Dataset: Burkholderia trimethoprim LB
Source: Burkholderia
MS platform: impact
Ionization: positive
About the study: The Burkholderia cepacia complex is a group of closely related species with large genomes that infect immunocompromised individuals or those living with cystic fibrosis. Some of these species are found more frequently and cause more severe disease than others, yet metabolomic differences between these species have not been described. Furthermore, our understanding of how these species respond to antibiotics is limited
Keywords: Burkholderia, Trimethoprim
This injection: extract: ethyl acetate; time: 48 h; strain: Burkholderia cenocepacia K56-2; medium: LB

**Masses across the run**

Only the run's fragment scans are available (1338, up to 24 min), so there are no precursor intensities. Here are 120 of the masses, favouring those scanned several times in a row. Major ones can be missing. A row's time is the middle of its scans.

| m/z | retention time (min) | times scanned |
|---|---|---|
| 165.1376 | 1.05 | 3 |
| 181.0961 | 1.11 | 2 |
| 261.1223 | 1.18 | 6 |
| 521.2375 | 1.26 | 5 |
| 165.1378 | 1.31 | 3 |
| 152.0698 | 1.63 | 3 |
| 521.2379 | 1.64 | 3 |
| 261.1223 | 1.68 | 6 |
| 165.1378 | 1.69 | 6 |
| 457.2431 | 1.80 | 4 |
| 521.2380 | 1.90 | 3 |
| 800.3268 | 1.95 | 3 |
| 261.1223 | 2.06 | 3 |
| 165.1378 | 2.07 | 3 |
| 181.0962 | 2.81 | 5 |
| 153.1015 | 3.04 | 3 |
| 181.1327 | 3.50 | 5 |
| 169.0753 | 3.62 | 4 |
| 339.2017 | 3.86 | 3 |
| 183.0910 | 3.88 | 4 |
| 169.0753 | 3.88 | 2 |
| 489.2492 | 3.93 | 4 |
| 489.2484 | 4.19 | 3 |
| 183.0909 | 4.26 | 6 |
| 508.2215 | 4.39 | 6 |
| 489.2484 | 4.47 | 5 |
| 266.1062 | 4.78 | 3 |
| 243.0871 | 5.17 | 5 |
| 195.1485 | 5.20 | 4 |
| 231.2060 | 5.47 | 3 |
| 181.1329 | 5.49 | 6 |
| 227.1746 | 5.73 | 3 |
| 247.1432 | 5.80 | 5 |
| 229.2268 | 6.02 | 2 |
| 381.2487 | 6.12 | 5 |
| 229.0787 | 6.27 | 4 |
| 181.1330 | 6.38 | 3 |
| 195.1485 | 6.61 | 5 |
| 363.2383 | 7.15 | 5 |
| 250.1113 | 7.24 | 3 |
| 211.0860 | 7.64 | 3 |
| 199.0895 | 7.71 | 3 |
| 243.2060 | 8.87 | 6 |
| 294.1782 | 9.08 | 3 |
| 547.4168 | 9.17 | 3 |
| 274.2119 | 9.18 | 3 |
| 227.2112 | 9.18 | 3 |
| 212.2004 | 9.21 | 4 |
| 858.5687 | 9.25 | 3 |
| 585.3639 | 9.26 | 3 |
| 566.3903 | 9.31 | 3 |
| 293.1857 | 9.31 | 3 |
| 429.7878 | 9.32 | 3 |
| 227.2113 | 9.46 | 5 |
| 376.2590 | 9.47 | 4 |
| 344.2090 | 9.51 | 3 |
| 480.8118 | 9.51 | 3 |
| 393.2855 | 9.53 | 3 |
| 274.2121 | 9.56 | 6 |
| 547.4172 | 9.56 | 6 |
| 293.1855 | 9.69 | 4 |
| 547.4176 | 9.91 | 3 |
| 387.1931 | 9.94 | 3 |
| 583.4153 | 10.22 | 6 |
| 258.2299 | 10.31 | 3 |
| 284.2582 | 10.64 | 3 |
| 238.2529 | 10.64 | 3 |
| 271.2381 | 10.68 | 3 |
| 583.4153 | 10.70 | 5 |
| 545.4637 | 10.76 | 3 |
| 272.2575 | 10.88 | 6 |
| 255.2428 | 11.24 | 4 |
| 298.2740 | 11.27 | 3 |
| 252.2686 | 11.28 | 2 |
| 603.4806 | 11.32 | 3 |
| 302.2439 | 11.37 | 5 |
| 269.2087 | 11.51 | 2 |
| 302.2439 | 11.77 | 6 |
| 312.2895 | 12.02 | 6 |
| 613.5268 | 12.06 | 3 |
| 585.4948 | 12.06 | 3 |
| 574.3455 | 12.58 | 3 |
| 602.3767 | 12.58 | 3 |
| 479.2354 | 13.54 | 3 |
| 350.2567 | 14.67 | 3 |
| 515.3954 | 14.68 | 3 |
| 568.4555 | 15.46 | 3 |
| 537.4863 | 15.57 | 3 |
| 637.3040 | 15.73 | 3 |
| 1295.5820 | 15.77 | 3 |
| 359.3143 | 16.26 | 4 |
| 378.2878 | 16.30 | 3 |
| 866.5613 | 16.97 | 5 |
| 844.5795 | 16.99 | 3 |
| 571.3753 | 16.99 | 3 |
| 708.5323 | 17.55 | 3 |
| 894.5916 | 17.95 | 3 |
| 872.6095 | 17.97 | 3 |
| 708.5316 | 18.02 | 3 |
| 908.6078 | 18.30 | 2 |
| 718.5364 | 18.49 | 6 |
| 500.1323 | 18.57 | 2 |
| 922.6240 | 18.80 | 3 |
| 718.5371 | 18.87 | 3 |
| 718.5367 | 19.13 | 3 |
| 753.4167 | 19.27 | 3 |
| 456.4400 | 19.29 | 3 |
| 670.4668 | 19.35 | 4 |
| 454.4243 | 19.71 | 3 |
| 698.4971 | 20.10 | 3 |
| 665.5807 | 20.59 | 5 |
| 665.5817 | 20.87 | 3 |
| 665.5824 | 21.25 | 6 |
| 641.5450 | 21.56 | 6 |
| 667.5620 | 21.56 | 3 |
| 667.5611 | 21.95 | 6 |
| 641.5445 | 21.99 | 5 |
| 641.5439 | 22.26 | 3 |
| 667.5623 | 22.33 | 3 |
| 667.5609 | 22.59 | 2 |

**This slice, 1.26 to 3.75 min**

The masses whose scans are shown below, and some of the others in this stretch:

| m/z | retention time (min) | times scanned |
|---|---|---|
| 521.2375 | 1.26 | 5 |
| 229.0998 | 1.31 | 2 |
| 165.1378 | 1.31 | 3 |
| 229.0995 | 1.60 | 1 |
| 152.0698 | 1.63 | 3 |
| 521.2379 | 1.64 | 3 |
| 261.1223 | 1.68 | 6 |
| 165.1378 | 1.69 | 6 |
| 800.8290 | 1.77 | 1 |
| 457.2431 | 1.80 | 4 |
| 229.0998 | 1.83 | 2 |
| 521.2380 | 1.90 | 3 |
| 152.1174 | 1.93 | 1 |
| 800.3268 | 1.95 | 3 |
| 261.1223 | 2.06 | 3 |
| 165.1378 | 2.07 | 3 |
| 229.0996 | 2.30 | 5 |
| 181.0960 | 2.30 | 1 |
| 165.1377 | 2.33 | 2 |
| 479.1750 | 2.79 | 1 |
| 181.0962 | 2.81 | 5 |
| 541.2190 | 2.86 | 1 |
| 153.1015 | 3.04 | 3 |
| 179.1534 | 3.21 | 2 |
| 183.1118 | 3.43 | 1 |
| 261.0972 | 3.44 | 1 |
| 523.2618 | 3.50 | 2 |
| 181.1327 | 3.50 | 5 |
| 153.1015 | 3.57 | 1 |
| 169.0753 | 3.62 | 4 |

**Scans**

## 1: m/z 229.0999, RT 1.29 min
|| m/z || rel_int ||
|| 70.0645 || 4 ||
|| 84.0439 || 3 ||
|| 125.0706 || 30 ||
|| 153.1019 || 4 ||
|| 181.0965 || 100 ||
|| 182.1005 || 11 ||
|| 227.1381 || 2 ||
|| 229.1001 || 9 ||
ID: Tentatively cyclo(methionylpropyl), CSCCC1NC(=O)C2CCCN2C1=O or a related isomer (C10H16N2O2S, [M+H]+).
Fragment ions: 125.0706: C6H9N2O+ | 181.0965: C9H13N2O2+ | 229.1001: C10H17N2O2S+ precursor

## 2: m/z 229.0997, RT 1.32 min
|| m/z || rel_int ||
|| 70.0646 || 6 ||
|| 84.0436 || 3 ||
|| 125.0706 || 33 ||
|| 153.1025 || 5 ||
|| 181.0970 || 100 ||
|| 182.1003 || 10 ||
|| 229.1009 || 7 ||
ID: Tentatively cyclo(methionylpropyl), CSCCC1NC(=O)C2CCCN2C1=O or a related isomer (C10H16N2O2S, [M+H]+).
Fragment ions: 70.0646: C4H8N+ | 125.0706: C6H9N2O+ | 153.1025: C8H13N2O+ | 181.0970: C9H13N2O2+ | 229.1009: C10H17N2O2S+ precursor

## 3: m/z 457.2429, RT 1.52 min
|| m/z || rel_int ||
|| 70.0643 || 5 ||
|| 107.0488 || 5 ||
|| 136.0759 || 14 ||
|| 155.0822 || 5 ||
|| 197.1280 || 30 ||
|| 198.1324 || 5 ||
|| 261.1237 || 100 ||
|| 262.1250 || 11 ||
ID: Tentatively Mabetailiamide, CC(C)C1NC(=O)C2CCCN2C(=O)C(Cc2ccc(O)cc2)NC(=O)C2CCCN2C1=O or a related isomer (C24H32N4O5, [M+H]+). Class: Carboxylic acids and derivatives.
Fragment ions: 70.0643: C4H8N+ | 107.0488: C7H7O+ | 136.0759: C8H10NO+ | 155.0822: C7H11N2O2+ | 197.1280: C10H17N2O2+ | 261.1237: C14H17N2O3+

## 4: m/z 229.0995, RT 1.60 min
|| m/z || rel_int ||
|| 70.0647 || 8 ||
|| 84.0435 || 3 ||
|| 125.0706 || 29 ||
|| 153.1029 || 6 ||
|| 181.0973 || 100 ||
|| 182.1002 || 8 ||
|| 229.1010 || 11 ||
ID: Tentatively cyclo(methionylpropyl), CSCCC1NC(=O)C2CCCN2C1=O or a related isomer (C10H16N2O2S, [M+H]+).
Fragment ions: 70.0647: C4H8N+ | 125.0706: C6H9N2O+ | 153.1029: C8H13N2O+ | 181.0973: C9H13N2O2+ | 229.1010: C10H17N2O2S+ precursor

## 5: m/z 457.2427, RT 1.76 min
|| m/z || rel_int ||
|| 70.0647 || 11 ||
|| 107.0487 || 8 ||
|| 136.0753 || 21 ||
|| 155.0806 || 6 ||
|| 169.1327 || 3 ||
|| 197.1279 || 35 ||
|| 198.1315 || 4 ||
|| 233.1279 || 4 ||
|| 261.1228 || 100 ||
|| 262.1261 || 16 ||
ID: Tentatively Mabetailiamide, CC(C)C1NC(=O)C2CCCN2C(=O)C(Cc2ccc(O)cc2)NC(=O)C2CCCN2C1=O or a related isomer (C24H32N4O5, [M+H]+). Class: Carboxylic acids and derivatives.
Fragment ions: 70.0647: C4H8N+ | 107.0487: C7H7O+ | 136.0753: C8H10NO+ | 155.0806: C7H11N2O2+ | 197.1279: C10H17N2O2+ | 233.1279: C13H17N2O2+ | 261.1228: C14H17N2O3+

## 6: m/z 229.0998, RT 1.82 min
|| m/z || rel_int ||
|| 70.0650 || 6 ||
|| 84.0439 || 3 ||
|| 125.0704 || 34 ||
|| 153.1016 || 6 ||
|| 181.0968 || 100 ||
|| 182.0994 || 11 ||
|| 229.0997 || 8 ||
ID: Tentatively cyclo(methionylpropyl), CSCCC1NC(=O)C2CCCN2C1=O or a related isomer (C10H16N2O2S, [M+H]+).
Fragment ions: 70.0650: C4H8N+ | 125.0704: C6H9N2O+ | 153.1016: C8H13N2O+ | 181.0968: C9H13N2O2+ | 229.0997: C10H17N2O2S+ precursor

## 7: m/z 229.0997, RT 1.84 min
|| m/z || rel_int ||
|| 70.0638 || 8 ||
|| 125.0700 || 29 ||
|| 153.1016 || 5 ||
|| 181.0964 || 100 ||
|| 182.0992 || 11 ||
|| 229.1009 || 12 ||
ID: Tentatively cyclo(methionylpropyl), CSCCC1NC(=O)C2CCCN2C1=O or a related isomer (C10H16N2O2S, [M+H]+).
Fragment ions: 125.0700: C6H9N2O+ | 153.1016: C8H13N2O+ | 181.0964: C9H13N2O2+ | 229.1009: C10H17N2O2S+ precursor

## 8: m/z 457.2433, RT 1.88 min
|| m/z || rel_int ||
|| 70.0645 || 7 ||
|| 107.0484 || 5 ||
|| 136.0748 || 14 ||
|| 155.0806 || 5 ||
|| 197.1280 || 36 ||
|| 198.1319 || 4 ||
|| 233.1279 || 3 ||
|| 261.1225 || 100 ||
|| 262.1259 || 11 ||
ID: Tentatively Mabetailiamide, CC(C)C1NC(=O)C2CCCN2C(=O)C(Cc2ccc(O)cc2)NC(=O)C2CCCN2C1=O or a related isomer (C24H32N4O5, [M+H]+). Class: Carboxylic acids and derivatives.
Fragment ions: 70.0645: C4H8N+ | 107.0484: C7H7O+ | 136.0748: C8H10NO+ | 155.0806: C7H11N2O2+ | 197.1280: C10H17N2O2+ | 261.1225: C14H17N2O3+

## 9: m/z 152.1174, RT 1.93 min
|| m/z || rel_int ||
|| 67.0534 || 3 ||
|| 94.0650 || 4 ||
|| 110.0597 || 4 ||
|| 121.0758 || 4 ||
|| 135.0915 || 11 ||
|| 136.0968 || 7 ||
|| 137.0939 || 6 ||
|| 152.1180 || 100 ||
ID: Composition C8H14N3+; not identified further.
Fragment ions: 67.0534: C5H7+ | 94.0650: C6H8N+ | 121.0758: C7H9N2+ | 135.0915: C8H11N2+ | 137.0939: C7H11N3+• | 152.1180: C8H14N3+ precursor

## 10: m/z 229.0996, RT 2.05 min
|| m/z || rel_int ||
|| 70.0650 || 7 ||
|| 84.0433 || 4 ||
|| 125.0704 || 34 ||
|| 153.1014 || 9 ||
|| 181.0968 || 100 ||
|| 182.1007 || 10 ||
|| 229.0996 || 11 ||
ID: Tentatively cyclo(methionylpropyl), CSCCC1NC(=O)C2CCCN2C1=O or a related isomer (C10H16N2O2S, [M+H]+).
Fragment ions: 70.0650: C4H8N+ | 84.0433: C4H6NO+ | 125.0704: C6H9N2O+ | 153.1014: C8H13N2O+ | 181.0968: C9H13N2O2+ | 229.0996: C10H17N2O2S+ precursor

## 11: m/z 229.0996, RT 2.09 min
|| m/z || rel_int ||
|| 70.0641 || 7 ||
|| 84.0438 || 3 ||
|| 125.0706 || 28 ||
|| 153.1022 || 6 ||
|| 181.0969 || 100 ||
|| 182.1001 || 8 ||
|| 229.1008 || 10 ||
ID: Tentatively cyclo(methionylpropyl), CSCCC1NC(=O)C2CCCN2C1=O or a related isomer (C10H16N2O2S, [M+H]+).
Fragment ions: 70.0641: C4H8N+ | 125.0706: C6H9N2O+ | 153.1022: C8H13N2O+ | 181.0969: C9H13N2O2+ | 229.1008: C10H17N2O2S+ precursor

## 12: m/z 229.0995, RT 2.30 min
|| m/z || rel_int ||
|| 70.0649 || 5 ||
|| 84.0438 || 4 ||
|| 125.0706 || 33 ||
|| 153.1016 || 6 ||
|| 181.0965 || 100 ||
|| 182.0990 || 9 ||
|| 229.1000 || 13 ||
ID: Tentatively cyclo(methionylpropyl), CSCCC1NC(=O)C2CCCN2C1=O or a related isomer (C10H16N2O2S, [M+H]+).
Fragment ions: 70.0649: C4H8N+ | 84.0438: C4H6NO+ | 125.0706: C6H9N2O+ | 153.1016: C8H13N2O+ | 181.0965: C9H13N2O2+ | 229.1000: C10H17N2O2S+ precursor

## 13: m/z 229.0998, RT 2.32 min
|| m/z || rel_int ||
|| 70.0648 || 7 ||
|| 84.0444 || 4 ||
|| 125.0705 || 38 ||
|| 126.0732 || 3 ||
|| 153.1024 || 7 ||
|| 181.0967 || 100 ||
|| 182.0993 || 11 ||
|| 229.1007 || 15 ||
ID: Tentatively cyclo(methionylpropyl), CSCCC1NC(=O)C2CCCN2C1=O or a related isomer (C10H16N2O2S, [M+H]+).
Fragment ions: 70.0648: C4H8N+ | 125.0705: C6H9N2O+ | 153.1024: C8H13N2O+ | 181.0967: C9H13N2O2+ | 229.1007: C10H17N2O2S+ precursor

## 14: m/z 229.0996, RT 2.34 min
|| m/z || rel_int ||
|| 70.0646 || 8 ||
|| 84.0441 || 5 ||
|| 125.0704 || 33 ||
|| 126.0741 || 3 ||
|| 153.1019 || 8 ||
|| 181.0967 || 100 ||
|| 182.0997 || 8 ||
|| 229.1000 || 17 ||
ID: Tentatively cyclo(methionylpropyl), CSCCC1NC(=O)C2CCCN2C1=O or a related isomer (C10H16N2O2S, [M+H]+).
Fragment ions: 70.0646: C4H8N+ | 84.0441: C4H6NO+ | 125.0704: C6H9N2O+ | 153.1019: C8H13N2O+ | 181.0967: C9H13N2O2+ | 229.1000: C10H17N2O2S+ precursor

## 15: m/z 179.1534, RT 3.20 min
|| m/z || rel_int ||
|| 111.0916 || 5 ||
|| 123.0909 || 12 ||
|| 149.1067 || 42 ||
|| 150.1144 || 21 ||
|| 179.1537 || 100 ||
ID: C11H19N2+; most likely C11H18N2 as [M+H]+. No structure assigned.
Chance of each structure for C11H18N2 [M+H]+: 2-butan-2-yl-3,5,6-trimethylpyrazine, CCC(C)c1nc(C)c(C)nc1C (0.37) | CCC(C)c1cnc(C(C)C)cn1 (0.10) | CCCc1nc(C)c(CC)nc1C (in silico) (0.04) | none of these (0.49)
Fragment ions: 111.0916: C6H11N2+ | 123.0909: C7H11N2+ | 149.1067: C9H13N2+ | 150.1144: C9H14N2+• | 179.1537: C11H19N2+ precursor

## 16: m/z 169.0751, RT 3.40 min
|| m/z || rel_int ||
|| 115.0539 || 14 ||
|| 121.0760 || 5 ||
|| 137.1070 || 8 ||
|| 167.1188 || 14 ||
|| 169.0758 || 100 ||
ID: C11H9N2+; most likely C11H8N2 as [M+H]+. No structure assigned.

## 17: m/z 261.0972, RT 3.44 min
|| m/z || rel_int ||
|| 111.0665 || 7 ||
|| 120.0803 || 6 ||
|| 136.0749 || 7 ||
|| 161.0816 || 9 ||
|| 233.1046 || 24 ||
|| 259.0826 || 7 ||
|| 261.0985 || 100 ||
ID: Composition C12H13N4O3+; not identified further. A better scan would help confirm this.

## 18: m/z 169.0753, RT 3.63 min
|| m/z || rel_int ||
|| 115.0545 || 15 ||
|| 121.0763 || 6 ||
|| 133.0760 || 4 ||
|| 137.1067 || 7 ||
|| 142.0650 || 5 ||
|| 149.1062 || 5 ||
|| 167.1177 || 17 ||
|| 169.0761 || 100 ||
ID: Composition C11H9N2+; not identified further.

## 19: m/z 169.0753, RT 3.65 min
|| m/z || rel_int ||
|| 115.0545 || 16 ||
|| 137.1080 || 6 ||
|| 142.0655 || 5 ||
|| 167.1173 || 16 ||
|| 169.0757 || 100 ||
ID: Composition C11H9N2+; not identified further.

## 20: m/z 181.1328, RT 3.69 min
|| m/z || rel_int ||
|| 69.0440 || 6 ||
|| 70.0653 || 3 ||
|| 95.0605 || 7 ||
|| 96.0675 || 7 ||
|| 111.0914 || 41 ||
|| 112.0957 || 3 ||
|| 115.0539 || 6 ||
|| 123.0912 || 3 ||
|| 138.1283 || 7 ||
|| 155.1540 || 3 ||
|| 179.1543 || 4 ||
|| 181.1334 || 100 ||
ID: C10H17N2O+; most likely C10H16N2O as [M+H]+. No structure assigned.
Chance of each structure for C10H16N2O [M+H]+: 2-(2-propan-2-ylimidazol-1-yl)cyclobutan-1-ol, CC(C)c1nccn1C1CCC1O (0.12) | none of these (0.88)
Fragment ions: 69.0440: C3H5N2+ | 70.0653: C4H8N+ | 95.0605: C5H7N2+ | 111.0914: C6H11N2+ | 123.0912: C7H11N2+ | 138.1283: C9H16N+ | 181.1334: C10H17N2O+ precursor

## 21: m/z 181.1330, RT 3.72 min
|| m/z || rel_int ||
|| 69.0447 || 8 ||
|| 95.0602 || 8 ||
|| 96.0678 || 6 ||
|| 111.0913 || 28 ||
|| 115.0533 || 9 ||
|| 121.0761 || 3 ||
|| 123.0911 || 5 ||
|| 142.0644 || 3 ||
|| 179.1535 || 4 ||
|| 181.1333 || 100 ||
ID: C10H17N2O+; most likely C10H16N2O as [M+H]+. No structure assigned.
Chance of each structure for C10H16N2O [M+H]+: 2-(2-propan-2-ylimidazol-1-yl)cyclobutan-1-ol, CC(C)c1nccn1C1CCC1O (0.12) | none of these (0.88)
Fragment ions: 69.0447: C3H5N2+ | 95.0602: C5H7N2+ | 111.0913: C6H11N2+ | 121.0761: C7H9N2+ | 123.0911: C7H11N2+ | 181.1333: C10H17N2O+ precursor

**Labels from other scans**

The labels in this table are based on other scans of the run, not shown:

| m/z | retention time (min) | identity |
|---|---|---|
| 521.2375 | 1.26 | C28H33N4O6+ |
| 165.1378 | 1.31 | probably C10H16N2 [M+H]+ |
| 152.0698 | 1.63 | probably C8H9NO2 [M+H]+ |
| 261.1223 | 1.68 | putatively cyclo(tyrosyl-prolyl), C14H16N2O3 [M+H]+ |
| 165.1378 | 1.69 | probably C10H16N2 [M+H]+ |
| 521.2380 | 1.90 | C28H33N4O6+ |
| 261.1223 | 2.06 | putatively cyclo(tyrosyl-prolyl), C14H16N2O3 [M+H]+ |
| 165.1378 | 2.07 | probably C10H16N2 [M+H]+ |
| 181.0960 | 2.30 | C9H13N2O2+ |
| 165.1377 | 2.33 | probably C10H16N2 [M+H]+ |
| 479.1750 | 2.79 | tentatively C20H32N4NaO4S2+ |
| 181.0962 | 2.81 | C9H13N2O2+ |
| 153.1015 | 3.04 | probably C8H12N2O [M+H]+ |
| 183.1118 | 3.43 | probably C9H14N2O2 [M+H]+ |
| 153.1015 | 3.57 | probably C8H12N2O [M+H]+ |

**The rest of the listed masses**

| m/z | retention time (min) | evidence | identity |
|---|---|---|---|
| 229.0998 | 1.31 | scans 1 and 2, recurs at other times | tentatively cyclo(methionylpropyl) or an isomer, C10H16N2O2S [M+H]+ (perhaps background, or a peak's tail) |
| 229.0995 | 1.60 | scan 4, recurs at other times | tentatively cyclo(methionylpropyl) or an isomer, C10H16N2O2S [M+H]+ (perhaps background, or a peak's tail) |
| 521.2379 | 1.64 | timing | probably [2M+H]+ of the molecule that gives 261.1223 (putatively cyclo(tyrosyl-prolyl)) |
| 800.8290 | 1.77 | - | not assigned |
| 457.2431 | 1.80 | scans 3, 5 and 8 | tentatively Mabetailiamide or an isomer, C24H32N4O5 [M+H]+ |
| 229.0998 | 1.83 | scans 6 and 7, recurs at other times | tentatively cyclo(methionylpropyl) or an isomer, C10H16N2O2S [M+H]+ (perhaps background, or a peak's tail) |
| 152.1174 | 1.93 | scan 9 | C8H14N3+ |
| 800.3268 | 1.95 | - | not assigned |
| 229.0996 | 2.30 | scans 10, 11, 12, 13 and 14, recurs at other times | tentatively cyclo(methionylpropyl) or an isomer, C10H16N2O2S [M+H]+ (perhaps background, or a peak's tail) |
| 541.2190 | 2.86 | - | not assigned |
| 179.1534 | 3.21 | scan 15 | probably C11H18N2 [M+H]+ |
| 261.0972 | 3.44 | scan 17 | probably C12H13N4O3+ |
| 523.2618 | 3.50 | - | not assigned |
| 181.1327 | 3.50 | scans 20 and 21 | probably C10H16N2O [M+H]+ |
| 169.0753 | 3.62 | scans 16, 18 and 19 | probably C11H8N2 [M+H]+ |

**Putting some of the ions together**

- At 1.68 min, 2 masses probably come from one molecule, putatively cyclo(tyrosyl-prolyl) (C14H16N2O3): 261.1223 [M+H]+ and 521.2379 [2M+H]+.